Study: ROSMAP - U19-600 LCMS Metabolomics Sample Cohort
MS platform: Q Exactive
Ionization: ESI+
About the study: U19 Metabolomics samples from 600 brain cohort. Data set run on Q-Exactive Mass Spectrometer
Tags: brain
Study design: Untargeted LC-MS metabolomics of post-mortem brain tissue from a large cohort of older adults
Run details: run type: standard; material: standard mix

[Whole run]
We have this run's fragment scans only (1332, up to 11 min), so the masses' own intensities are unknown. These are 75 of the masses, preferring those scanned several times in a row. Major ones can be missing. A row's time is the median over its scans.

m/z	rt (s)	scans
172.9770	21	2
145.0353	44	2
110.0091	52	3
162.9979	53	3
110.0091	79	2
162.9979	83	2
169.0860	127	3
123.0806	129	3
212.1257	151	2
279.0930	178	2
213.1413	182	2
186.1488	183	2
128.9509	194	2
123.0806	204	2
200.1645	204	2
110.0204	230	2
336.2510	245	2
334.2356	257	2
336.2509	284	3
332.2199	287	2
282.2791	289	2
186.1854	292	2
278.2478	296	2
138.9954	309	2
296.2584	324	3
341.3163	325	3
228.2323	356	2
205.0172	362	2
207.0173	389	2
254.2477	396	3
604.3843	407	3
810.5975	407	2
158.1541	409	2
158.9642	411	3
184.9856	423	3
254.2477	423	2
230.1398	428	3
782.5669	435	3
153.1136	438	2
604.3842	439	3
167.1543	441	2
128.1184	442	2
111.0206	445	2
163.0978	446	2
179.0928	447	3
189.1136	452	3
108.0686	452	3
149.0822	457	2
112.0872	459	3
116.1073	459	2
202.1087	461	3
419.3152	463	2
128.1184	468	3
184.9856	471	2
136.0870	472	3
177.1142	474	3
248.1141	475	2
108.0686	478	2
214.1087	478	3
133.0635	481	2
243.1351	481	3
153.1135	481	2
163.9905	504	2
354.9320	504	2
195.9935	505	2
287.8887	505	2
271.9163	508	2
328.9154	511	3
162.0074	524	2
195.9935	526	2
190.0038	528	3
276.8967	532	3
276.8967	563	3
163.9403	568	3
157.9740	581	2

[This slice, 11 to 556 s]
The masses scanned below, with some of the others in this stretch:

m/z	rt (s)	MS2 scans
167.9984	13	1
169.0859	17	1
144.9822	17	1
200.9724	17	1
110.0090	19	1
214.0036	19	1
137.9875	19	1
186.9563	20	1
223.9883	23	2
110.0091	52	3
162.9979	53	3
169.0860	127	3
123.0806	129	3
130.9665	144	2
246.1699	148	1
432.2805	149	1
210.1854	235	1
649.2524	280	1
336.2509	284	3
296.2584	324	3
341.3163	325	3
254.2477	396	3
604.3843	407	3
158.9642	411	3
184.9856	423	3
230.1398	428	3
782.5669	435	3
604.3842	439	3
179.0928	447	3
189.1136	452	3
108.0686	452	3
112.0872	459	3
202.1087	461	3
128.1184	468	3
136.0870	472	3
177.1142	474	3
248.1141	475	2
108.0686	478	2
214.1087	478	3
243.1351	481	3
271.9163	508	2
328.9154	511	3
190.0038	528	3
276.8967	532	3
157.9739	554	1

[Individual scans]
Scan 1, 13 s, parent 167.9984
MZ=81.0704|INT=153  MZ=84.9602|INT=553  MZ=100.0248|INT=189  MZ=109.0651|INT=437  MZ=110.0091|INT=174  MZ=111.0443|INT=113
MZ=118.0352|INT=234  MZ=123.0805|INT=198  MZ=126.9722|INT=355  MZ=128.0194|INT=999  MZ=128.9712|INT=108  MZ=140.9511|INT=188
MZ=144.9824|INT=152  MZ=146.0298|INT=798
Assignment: No formula scored well. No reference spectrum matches.

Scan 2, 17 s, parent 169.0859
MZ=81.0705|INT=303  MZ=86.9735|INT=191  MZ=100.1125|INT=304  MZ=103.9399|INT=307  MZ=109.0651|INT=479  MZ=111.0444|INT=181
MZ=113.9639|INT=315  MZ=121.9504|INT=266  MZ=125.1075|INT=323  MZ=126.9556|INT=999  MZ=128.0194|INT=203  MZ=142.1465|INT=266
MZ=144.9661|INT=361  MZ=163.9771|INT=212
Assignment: Ion C9H13O3+, likely [M+H]+ of C9H12O3; structure open. Much of the strong signal is not assigned to this ion.

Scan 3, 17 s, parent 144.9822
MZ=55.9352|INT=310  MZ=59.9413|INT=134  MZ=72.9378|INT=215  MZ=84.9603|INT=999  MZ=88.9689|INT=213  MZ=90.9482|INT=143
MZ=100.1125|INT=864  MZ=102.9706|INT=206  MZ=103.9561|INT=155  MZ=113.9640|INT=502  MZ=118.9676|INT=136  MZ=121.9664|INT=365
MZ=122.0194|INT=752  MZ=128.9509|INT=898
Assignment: Likely inorganic or metal-containing ion.

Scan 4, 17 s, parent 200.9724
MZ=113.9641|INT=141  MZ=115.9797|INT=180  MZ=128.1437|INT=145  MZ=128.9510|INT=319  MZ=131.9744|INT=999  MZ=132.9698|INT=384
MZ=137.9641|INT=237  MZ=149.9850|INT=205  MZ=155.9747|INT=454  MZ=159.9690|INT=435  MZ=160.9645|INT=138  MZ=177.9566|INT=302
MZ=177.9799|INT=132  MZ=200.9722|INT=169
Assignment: Probably not a sample metabolite as such: iron adduct ion, FeC5H7NO4+.

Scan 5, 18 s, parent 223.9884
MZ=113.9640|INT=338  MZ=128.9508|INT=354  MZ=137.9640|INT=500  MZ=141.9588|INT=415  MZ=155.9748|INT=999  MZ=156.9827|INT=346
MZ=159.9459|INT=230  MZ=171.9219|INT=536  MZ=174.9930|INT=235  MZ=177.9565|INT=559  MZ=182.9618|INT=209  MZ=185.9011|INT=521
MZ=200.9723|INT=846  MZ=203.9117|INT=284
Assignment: Likely inorganic or metal-containing ion.

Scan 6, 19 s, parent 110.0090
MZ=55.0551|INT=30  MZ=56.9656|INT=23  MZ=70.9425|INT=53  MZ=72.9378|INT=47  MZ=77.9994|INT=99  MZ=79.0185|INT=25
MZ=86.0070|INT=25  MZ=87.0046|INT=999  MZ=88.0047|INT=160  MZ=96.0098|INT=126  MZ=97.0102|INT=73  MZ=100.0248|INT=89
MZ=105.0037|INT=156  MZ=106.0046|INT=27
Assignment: Probably not a sample metabolite as such: magnesium adduct ion, MgC3H4NO2+.

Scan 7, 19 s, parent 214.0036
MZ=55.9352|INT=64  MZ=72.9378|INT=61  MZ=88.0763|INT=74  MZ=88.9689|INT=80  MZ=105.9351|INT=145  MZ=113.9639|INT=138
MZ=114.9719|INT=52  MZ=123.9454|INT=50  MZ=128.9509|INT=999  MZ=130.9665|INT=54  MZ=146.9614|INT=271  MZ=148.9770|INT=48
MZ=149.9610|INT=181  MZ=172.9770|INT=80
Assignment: Likely inorganic or metal-containing ion.

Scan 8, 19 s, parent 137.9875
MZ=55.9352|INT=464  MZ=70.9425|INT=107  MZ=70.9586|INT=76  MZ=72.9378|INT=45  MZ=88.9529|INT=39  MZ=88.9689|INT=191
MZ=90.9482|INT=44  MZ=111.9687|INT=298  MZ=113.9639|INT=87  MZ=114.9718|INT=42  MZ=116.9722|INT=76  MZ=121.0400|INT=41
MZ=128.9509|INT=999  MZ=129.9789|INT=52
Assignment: Likely inorganic or metal-containing ion.

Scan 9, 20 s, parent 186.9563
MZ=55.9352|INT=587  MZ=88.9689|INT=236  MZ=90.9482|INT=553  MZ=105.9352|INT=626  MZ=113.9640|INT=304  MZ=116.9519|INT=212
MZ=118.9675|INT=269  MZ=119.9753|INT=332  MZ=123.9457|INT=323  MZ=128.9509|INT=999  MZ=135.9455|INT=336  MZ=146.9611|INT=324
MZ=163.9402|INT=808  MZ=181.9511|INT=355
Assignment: Likely inorganic or metal-containing ion.

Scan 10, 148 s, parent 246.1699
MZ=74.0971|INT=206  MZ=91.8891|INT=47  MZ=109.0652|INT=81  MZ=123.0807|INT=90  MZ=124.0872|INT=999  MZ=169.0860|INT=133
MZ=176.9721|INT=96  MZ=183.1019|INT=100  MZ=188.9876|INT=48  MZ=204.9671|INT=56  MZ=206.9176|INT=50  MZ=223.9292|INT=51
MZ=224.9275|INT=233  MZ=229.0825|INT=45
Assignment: The ion is C12H24NO4+.

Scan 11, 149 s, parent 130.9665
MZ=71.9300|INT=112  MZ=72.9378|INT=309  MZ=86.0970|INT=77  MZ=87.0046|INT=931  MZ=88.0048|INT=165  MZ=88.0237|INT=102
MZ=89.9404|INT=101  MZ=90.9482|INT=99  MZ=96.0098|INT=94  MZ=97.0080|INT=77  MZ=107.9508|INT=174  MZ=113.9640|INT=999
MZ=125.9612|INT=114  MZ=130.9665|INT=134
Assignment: Probably not a sample metabolite as such: iron adduct ion, FeC2H5NO2+. A better scan would help confirm this.

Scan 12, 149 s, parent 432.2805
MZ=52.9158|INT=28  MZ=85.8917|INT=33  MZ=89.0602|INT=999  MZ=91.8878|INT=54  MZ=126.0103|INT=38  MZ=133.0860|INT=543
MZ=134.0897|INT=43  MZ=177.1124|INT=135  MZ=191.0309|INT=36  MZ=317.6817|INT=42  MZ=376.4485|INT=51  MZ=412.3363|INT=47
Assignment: Likely Nonaethylene glycol, OCCOCCOCCOCCOCCOCCOCCOCCOCCO (C18H38O10, [M+NH4]+). Likely class: Organooxygen compounds.
Fragment ions: 177.1124 C8H17O4+ from *CCOCCOCCOCCO; 133.0860 C6H13O3+ from *CCOCCOCCO; 89.0602 C4H9O2+ from *CCOCCO
Ranked candidates for C18H38O10 [M+NH4]+: Nonaethylene glycol, OCCOCCOCCOCCOCCOCCOCCOCCOCCO (85%); something else (15%)

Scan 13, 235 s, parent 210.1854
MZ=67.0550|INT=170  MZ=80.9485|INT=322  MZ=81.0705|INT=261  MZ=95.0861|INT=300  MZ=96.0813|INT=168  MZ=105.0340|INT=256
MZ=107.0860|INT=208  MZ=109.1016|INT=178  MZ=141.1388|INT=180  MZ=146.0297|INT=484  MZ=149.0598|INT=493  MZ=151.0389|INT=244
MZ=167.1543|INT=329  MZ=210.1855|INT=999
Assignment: Ion formula probably C13H24NO+.

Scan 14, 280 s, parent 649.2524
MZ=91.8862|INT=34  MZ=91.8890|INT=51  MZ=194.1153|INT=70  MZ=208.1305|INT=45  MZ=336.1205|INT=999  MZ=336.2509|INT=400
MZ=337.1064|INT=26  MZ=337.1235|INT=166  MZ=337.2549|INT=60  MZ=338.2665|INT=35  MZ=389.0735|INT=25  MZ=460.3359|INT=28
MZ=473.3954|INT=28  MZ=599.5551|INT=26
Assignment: Likely Coumarin 314, CCOC(=O)c1cc2cc3c4c(c2oc1=O)CCCN4CCC3 (C18H19NO4, [2M+Na]+). This ion alone may not settle the call.
Fragment ions: 336.1205 C17H20O7+•; 208.1305 C10H19NNaO2+; 194.1153 C9H17NNaO2+

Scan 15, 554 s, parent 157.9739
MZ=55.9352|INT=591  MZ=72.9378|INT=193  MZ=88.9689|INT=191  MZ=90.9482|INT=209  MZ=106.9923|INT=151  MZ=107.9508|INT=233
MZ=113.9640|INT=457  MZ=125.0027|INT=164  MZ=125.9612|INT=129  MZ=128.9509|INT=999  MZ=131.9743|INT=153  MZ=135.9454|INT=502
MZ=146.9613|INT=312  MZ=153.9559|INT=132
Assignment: Likely inorganic or metal-containing ion.

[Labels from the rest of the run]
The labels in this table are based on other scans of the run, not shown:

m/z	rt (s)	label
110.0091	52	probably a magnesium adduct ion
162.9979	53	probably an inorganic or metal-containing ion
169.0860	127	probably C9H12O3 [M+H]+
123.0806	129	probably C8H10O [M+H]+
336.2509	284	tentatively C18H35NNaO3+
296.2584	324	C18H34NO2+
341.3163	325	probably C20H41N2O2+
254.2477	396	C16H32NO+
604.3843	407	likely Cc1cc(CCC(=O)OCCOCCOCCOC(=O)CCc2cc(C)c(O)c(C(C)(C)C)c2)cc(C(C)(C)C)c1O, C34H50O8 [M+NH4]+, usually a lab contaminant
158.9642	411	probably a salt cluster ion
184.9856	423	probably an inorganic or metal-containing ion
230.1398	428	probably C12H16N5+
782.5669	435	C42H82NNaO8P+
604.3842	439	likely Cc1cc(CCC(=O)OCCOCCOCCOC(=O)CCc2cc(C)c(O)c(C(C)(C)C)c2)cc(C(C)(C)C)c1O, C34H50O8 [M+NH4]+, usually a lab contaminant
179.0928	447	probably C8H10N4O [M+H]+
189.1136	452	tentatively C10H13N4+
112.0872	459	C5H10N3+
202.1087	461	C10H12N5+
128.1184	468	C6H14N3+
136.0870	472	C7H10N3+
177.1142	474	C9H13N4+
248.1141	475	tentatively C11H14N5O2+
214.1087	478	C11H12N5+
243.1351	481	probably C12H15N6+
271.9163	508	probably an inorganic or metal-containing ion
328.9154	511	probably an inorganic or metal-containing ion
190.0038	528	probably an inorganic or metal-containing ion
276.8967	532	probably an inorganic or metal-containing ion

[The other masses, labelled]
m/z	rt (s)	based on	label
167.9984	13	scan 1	no label
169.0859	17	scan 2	probably C9H12O3 [M+H]+ (the spectrum may be mixed)
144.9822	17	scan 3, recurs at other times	probably an inorganic or metal-containing ion (perhaps background, or a peak's tail)
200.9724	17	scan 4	probably an iron adduct ion
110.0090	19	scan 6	probably a magnesium adduct ion
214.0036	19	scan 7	probably an inorganic or metal-containing ion
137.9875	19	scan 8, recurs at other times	probably an inorganic or metal-containing ion (perhaps background, or a peak's tail)
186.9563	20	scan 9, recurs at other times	probably an inorganic or metal-containing ion (perhaps background, or a peak's tail)
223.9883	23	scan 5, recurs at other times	probably an inorganic or metal-containing ion (perhaps background, or a peak's tail)
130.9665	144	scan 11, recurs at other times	probably an iron adduct ion (perhaps background, or a peak's tail)
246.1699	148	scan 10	probably C12H24NO4+
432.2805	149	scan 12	likely Nonaethylene glycol, C18H38O10 [M+NH4]+, usually a lab contaminant
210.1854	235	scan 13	tentatively C13H24NO+
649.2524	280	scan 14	likely Coumarin 314, C18H19NO4 [2M+Na]+, usually a lab contaminant
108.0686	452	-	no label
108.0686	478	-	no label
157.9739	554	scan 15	probably an inorganic or metal-containing ion